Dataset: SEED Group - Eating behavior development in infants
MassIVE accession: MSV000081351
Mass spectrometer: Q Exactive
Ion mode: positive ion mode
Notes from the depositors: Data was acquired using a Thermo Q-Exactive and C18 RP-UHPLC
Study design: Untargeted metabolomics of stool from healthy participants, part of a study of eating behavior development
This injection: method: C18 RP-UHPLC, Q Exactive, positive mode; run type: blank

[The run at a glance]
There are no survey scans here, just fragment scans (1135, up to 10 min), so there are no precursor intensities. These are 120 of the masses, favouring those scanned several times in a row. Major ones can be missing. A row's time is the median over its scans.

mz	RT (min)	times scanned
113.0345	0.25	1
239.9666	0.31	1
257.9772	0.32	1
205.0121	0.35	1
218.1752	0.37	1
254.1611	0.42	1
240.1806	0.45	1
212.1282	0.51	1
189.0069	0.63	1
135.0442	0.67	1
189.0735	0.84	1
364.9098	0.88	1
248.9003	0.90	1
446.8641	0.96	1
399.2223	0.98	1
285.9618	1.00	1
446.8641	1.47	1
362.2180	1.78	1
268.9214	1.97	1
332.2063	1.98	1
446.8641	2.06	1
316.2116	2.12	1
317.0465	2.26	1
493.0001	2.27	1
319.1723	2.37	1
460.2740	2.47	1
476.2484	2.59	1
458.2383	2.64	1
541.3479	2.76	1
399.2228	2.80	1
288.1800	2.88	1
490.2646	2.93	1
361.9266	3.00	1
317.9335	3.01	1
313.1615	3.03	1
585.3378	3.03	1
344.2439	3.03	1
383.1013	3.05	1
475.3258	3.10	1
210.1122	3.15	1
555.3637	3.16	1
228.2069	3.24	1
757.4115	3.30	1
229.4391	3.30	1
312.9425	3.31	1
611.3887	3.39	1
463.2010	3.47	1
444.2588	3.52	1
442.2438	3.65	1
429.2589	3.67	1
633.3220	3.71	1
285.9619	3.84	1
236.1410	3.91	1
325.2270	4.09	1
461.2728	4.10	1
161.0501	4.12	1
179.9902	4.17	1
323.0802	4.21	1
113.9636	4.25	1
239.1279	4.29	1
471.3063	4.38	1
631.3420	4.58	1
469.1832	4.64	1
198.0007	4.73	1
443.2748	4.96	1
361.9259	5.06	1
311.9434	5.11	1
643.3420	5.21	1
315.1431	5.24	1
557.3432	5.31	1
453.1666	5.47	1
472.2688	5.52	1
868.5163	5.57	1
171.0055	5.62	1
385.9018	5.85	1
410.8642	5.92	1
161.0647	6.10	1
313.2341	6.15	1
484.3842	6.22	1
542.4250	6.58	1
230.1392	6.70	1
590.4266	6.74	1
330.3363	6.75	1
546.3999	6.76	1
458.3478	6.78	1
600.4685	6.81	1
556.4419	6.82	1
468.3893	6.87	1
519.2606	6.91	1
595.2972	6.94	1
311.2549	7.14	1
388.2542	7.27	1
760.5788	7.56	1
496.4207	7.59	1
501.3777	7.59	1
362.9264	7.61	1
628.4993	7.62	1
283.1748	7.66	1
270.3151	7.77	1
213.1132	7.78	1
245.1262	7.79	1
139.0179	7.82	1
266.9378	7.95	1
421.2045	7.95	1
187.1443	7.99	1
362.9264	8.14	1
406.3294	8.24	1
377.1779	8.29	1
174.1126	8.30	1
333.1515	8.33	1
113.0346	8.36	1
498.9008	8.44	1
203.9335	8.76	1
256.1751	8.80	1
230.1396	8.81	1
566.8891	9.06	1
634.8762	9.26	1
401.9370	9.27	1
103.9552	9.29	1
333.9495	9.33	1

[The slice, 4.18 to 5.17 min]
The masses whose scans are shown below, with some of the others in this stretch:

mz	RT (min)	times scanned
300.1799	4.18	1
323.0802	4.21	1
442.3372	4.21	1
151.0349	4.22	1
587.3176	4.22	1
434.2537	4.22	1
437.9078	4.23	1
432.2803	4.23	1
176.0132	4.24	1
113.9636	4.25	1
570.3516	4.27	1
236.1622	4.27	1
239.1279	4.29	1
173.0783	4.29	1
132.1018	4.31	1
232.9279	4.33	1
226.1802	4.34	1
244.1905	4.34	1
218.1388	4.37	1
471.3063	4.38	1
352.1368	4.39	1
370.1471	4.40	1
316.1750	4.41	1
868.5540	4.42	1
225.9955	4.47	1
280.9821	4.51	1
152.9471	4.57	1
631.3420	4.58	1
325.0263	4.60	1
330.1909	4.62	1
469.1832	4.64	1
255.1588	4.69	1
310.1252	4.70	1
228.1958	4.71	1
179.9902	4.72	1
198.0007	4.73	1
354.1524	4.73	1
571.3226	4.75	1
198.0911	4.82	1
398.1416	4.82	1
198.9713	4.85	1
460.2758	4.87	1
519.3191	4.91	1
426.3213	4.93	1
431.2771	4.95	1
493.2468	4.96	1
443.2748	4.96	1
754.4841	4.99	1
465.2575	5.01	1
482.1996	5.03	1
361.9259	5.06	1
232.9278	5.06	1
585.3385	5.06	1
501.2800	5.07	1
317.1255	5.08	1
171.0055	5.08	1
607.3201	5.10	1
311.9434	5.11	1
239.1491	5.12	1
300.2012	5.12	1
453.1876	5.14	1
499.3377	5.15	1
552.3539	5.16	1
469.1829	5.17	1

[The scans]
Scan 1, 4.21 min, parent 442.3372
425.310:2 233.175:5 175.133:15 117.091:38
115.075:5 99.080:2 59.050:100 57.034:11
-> Likely PPG (7), CC(O)COC(C)COC(C)COC(C)COC(C)COC(C)COC(C)CO (C21H44O8, [M+NH4]+). Likely class: Organooxygen compounds.
Assigned peaks: 233.175 = C12H25O4+ | 175.133 = C9H19O3+ | 117.091 = C6H13O2+ | 115.075 = C6H11O2+ | 59.050 = C3H7O+ | 57.034 = C3H5O+
Chance of each structure for C21H44O8 [M+NH4]+: PPG (7), CC(O)COC(C)COC(C)COC(C)COC(C)COC(C)COC(C)CO 86% | CC(O)COCC(C)OCC(C)OCC(C)OCC(C)OCC(C)OCC(C)O 3% | none of these 11%

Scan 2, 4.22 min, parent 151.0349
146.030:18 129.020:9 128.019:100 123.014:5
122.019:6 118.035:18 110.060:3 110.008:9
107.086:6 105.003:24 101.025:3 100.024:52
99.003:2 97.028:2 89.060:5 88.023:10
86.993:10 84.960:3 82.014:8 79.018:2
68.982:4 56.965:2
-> Likely magnesium adduct ion: MgC5H7N2O2+. A better scan would help confirm this.

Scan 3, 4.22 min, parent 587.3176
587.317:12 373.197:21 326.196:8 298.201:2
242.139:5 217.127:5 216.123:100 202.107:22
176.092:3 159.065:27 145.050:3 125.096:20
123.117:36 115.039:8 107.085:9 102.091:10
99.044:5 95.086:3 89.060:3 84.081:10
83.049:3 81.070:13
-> Best ion formula, uncertain: C31H48NaO9+. Another ion of the same compound would help confirm this.

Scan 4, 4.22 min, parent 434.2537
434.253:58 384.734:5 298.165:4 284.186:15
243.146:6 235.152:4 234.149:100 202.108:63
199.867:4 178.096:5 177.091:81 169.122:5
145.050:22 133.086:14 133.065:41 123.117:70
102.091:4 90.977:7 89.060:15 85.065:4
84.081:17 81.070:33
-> Ranked ion formulas (unconfirmed): C24H36NO6+ 0.83. If C24H36NO6+: peaks explained: 298.165 C15H24NO5+, 284.186 C15H26NO4+, 234.149 C14H20NO2+, 202.108 C9H16NO4+, 177.091 C11H13O2+, 169.122 C10H17O2+, 145.050 C6H9O4+, 133.065 C9H9O+, 123.117 C9H15+, 85.065 C5H9O+, 81.070 C6H9+. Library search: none.

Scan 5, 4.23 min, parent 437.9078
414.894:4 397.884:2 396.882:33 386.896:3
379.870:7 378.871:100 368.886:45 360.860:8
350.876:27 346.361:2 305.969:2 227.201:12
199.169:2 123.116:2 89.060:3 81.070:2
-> Likely inorganic or metal-containing ion.

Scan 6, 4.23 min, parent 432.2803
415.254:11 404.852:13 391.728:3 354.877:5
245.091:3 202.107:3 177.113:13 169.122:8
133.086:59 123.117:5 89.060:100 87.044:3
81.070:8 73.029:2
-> Likely Nonaethylene glycol, OCCOCCOCCOCCOCCOCCOCCOCCOCCO (C18H38O10, [M+NH4]+). Likely class: Organooxygen compounds.
Assigned peaks: 415.254 = C18H39O10+ (NH3 lost) | 177.113 = C8H17O4+ (*CCOCCOCCOCCO) | 169.122 = C10H17O2+ | 133.086 = C6H13O3+ (*CCOCCOCCO) | 123.117 = C9H15+ | 89.060 = C4H9O2+ (*CCOCCO) | 81.070 = C6H9+
Chance of each structure for C18H38O10 [M+NH4]+: Nonaethylene glycol, OCCOCCOCCOCCOCCOCCOCCOCCOCCO 85% | none of these 15%

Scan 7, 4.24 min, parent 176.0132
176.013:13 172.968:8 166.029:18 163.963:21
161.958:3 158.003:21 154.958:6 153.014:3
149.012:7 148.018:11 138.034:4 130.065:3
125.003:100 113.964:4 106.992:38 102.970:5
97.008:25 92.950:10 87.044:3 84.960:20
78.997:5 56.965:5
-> Likely calcium adduct ion: CaC6H6N3O+.

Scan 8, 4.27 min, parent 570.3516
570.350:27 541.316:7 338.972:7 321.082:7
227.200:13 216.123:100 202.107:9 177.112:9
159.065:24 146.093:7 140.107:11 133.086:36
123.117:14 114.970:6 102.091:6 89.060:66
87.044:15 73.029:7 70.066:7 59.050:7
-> Best ion formula, uncertain: C30H49N3NaO6+. Another ion of the same compound would help confirm this.
Assigned peaks: 570.350 = C30H49N3NaO6+ precursor | 227.200 = C14H27O2+ | 216.123 = C10H18NO4+ | 202.107 = C9H16NO4+ | 159.065 = C7H11O4+ | 146.093 = C8H13NNa+ | 140.107 = C8H14NO+ | 123.117 = C9H15+ | 102.091 = C5H12NO+ | 87.044 = C4H7O2+ | 73.029 = C3H5O2+ | 70.066 = C4H8N+ | 59.050 = C3H7O+

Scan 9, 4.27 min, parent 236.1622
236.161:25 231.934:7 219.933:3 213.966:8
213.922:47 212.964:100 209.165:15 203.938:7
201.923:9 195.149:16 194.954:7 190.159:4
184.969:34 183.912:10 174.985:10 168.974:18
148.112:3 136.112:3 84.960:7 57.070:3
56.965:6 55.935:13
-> The ion is C12H23NNaO2+. Another ion of the same compound would help confirm this. Much of the strong signal is not assigned to this ion.

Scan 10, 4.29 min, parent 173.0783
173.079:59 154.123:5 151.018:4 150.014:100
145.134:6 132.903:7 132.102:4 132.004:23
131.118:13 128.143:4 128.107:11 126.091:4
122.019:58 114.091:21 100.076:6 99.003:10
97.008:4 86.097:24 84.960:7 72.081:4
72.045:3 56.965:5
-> Fragments with one fitting formula: 100.076 C5H10NO+. Formula: undetermined. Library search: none.

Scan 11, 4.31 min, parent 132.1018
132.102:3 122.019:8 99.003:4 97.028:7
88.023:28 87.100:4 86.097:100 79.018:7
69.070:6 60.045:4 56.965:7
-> [M+H]+ of C6H13NO2; a weak lead is Leucine, CC(C)CC(N)C(=O)O or something close to it. Likely class: Carboxylic acids and derivatives.
Assigned peaks: 132.102 = C6H14NO2+ precursor | 86.097 = C5H12N+ (CH2O2 lost) | 69.070 = C5H9+ (CH5NO2 lost) | 60.045 = C2H6NO+ (C4H8O lost)

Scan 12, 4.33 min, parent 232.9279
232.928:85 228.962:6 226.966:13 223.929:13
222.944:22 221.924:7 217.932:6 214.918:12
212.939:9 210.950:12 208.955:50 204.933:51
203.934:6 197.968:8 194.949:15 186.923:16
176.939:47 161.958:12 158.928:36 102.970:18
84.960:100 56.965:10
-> Likely inorganic or metal-containing ion.

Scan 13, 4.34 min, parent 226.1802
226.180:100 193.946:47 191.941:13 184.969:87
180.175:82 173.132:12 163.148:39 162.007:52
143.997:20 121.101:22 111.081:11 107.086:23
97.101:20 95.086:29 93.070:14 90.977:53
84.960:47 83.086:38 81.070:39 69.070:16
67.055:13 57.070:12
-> The ion is C13H24NO2+. A better scan would help confirm this.
Assigned peaks: 226.180 = C13H24NO2+ precursor | 180.175 = C12H22N+ (CH2O2 lost) | 173.132 = C13H17+ (2 H2O + NH3 lost) | 163.148 = C12H19+ (CH5NO2 lost) | 121.101 = C9H13+ | 111.081 = C7H11O+ | 107.086 = C8H11+ | 97.101 = C7H13+ | 95.086 = C7H11+ | 93.070 = C7H9+ | 83.086 = C6H11+ | 81.070 = C6H9+ | 69.070 = C5H9+ | 67.055 = C5H7+ | 57.070 = C4H9+

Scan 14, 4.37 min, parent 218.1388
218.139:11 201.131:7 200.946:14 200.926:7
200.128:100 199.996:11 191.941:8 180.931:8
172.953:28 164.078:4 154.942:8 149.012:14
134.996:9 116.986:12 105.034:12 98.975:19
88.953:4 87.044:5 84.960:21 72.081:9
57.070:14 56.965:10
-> Best ion formula, uncertain: C10H20NO4+.

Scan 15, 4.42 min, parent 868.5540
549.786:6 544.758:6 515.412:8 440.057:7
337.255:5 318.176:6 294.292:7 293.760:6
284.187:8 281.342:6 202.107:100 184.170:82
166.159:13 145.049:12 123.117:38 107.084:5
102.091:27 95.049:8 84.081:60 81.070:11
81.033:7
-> Fragments with one fitting formula: 166.159 C11H20N+, 123.117 C9H15+, 102.091 C5H12NO+, 95.049 C6H7O+, 84.081 C5H10N+, 81.070 C6H9+, 81.033 C5H5O+. Commonly read as 84.081 (lysine or pipecolate immonium), though other structures fit. Formula: undetermined. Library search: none.

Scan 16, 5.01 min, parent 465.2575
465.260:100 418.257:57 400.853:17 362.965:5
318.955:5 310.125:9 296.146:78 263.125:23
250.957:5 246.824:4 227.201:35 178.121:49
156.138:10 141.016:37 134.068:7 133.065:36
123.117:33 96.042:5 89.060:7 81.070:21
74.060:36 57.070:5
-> Fragments with one fitting formula: 156.138 C9H18NO+, 123.117 C9H15+, 89.060 C4H9O2+, 81.070 C6H9+, 74.060 C3H8NO+, 57.070 C4H9+. Formula: undetermined. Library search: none.

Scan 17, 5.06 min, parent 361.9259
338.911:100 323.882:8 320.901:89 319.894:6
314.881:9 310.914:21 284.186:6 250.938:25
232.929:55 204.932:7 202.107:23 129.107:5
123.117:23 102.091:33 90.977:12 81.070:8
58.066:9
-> Likely inorganic or metal-containing ion.

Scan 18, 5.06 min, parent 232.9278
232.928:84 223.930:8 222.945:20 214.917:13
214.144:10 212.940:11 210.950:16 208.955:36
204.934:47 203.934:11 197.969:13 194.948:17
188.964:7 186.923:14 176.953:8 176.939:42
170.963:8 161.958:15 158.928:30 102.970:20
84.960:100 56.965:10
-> Likely inorganic or metal-containing ion.

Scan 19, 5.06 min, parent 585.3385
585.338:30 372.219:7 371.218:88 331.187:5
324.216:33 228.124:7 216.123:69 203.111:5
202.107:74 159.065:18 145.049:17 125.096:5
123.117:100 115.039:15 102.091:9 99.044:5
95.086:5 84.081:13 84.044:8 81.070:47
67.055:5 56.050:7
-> Best ion formula, uncertain: C29H49N2O10+.
Assigned peaks: 585.338 = C29H49N2O10+ precursor | 371.218 = C18H31N2O6+ | 331.187 = C15H27N2O6+ | 324.216 = C18H30NO4+ | 228.124 = C11H18NO4+ | 216.123 = C10H18NO4+ | 202.107 = C9H16NO4+ | 159.065 = C7H11O4+ | 145.049 = C6H9O4+ | 125.096 = C8H13O+ | 123.117 = C9H15+ | 115.039 = C5H7O3+ | 102.091 = C5H12NO+ | 99.044 = C5H7O2+ | 95.086 = C7H11+ | 84.081 = C5H10N+ | 84.044 = C4H6NO+ | 81.070 = C6H9+ | 67.055 = C5H7+ | 56.050 = C3H6N+

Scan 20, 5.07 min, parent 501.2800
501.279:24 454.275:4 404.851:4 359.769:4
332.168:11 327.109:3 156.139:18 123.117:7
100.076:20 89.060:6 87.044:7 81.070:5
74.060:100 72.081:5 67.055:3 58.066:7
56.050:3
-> Best ion formula, uncertain: C24H41N2O9+. Another ion of the same compound would help confirm this.
Assigned peaks: 501.279 = C24H41N2O9+ precursor | 156.139 = C9H18NO+ | 123.117 = C9H15+ | 100.076 = C5H10NO+ | 89.060 = C4H9O2+ | 87.044 = C4H7O2+ | 81.070 = C6H9+ | 74.060 = C3H8NO+ | 72.081 = C4H10N+ | 58.066 = C3H8N+

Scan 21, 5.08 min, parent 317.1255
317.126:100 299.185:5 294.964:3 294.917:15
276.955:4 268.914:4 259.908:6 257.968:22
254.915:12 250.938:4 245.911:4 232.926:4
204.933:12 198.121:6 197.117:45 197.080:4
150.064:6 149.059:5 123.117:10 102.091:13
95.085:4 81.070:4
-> Fragments with one fitting formula: 123.117 C9H15+, 102.091 C5H12NO+, 95.085 C7H11+, 81.070 C6H9+. Formula: undetermined. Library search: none.

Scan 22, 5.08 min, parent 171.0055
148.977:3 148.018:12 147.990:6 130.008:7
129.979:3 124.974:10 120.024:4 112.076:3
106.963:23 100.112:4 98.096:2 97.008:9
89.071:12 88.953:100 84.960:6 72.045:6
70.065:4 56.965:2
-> Formula: undetermined. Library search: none.

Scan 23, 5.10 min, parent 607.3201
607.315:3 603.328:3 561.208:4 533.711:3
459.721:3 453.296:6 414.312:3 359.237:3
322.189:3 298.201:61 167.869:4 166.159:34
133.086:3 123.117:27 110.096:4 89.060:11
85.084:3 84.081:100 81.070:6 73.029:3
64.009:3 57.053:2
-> Ranked ion formulas (unconfirmed): C35H47N2O5S+ 0.70. Top candidate: [M+H]+ of C35H46N2O5S. If C35H47N2O5S+: assigned product ions: 298.201 C16H28NO4+, 166.159 C11H20N+, 123.117 C9H15+, 84.081 C5H10N+, 81.070 C6H9+. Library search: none.

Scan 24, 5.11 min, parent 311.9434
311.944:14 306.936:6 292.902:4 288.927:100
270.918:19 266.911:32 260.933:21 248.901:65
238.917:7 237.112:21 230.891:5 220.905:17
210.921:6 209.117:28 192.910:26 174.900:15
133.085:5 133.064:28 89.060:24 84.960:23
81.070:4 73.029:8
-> Likely inorganic or metal-containing ion.

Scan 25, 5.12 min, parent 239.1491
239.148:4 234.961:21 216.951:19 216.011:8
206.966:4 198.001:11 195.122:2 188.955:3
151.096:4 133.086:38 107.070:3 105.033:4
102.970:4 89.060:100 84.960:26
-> Likely pentaethylene glycol, OCCOCCOCCOCCOCCO (C10H22O6, [M+H]+). Likely class: Organooxygen compounds.
Assigned peaks: 239.148 = C10H23O6+ precursor | 133.086 = C6H13O3+ (*CCOCCOCCO) | 89.060 = C4H9O2+ (*CCOCCO)
Chance of each structure for C10H22O6 [M+H]+: pentaethylene glycol, OCCOCCOCCOCCOCCO 87% | none of these 13%

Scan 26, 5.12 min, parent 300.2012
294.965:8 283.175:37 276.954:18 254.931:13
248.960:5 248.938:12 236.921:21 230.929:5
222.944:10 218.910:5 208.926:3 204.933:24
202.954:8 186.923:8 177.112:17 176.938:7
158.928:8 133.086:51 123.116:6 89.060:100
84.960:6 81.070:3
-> Likely Hexaethylene glycol, OCCOCCOCCOCCOCCOCCO (C12H26O7, [M+NH4]+).
Assigned peaks: 283.175 = C12H27O7+ (NH3 lost) | 133.086 = C6H13O3+ (*CCOCCOCCO) | 123.116 = C9H15+ | 89.060 = C4H9O2+ (*CCOCCO)
Chance of each structure for C12H26O7 [M+NH4]+: Hexaethylene glycol, OCCOCCOCCOCCOCCOCCO 80% | none of these 20%

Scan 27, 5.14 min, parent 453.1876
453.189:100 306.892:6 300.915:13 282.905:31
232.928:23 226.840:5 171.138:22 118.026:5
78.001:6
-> Best ion formula, uncertain: C24H30NaO7+. Another ion of the same compound would help confirm this.

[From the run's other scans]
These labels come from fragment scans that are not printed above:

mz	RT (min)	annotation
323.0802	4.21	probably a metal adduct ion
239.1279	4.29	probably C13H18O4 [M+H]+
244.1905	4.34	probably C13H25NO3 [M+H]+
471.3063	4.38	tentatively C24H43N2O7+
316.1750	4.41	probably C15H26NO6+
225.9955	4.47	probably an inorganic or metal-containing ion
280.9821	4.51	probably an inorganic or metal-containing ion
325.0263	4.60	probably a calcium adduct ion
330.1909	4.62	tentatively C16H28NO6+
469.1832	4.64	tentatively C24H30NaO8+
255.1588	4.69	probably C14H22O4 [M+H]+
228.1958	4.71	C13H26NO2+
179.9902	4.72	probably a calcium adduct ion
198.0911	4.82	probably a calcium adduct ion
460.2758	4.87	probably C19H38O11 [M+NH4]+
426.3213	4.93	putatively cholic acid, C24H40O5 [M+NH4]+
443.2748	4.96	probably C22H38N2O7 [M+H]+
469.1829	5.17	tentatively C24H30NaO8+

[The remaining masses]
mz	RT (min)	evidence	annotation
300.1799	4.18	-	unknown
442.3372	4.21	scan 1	likely PPG (7), C21H44O8 [M+NH4]+, usually a lab contaminant
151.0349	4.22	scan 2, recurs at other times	probably a magnesium adduct ion (perhaps background, or a peak's tail)
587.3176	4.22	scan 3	tentatively C31H48NaO9+
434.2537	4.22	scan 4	unknown
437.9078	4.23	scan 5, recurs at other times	probably an inorganic or metal-containing ion (perhaps background, or a peak's tail)
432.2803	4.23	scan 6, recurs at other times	likely Nonaethylene glycol, C18H38O10 [M+NH4]+, usually a lab contaminant (perhaps background, or a peak's tail)
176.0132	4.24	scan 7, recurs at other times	probably a calcium adduct ion (perhaps background, or a peak's tail)
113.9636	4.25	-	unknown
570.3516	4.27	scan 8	tentatively C30H49N3NaO6+
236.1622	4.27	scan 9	probably C12H23NNaO2+ (the spectrum may be mixed)
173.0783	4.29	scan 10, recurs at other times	unknown (perhaps background, or a peak's tail)
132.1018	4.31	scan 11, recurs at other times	tentatively Leucine or an isomer, C6H13NO2 [M+H]+ (perhaps background, or a peak's tail)
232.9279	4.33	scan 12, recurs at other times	probably an inorganic or metal-containing ion (perhaps background, or a peak's tail)
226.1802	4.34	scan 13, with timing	probably [M+H-H2O]+ of the molecule that gives 244.1905 (C13H25NO3)
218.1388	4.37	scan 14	tentatively C10H20NO4+
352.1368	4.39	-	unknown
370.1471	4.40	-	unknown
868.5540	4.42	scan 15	unknown
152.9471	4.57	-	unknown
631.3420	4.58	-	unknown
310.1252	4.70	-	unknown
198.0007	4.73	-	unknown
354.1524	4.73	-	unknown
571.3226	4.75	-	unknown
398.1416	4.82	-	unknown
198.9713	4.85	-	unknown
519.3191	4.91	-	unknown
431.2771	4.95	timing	probably [M+Na]+ of the molecule that gives 426.3213 (putatively cholic acid)
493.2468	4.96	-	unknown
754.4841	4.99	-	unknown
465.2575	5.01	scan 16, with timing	probably [M+Na]+ of the molecule that gives 443.2748 (C22H38N2O7)
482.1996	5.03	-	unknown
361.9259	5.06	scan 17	probably an inorganic or metal-containing ion
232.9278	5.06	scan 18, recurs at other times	probably an inorganic or metal-containing ion (perhaps background, or a peak's tail)
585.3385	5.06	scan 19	tentatively C29H49N2O10+
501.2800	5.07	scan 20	tentatively C24H41N2O9+
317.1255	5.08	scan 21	unknown
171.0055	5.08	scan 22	unknown
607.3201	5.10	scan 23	unknown
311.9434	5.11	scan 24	probably an inorganic or metal-containing ion
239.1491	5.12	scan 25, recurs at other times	likely pentaethylene glycol, C10H22O6 [M+H]+, usually a lab contaminant (perhaps background, or a peak's tail)
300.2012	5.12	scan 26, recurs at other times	likely Hexaethylene glycol, C12H26O7 [M+NH4]+, usually a lab contaminant (perhaps background, or a peak's tail)
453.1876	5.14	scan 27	tentatively C24H30NaO7+
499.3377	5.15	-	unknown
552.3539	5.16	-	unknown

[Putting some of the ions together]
- At 4.34 min, 2 masses probably come from one molecule, C13H25NO3: 244.1905 [M+H]+ and 226.1802 [M+H-H2O]+.
- At 4.93 min, 2 masses probably come from one molecule, putatively cholic acid (C24H40O5): 426.3213 [M+NH4]+ and 431.2771 [M+Na]+.
- At 4.96 min, 2 masses probably come from one molecule, C22H38N2O7: 443.2748 [M+H]+ and 465.2575 [M+Na]+.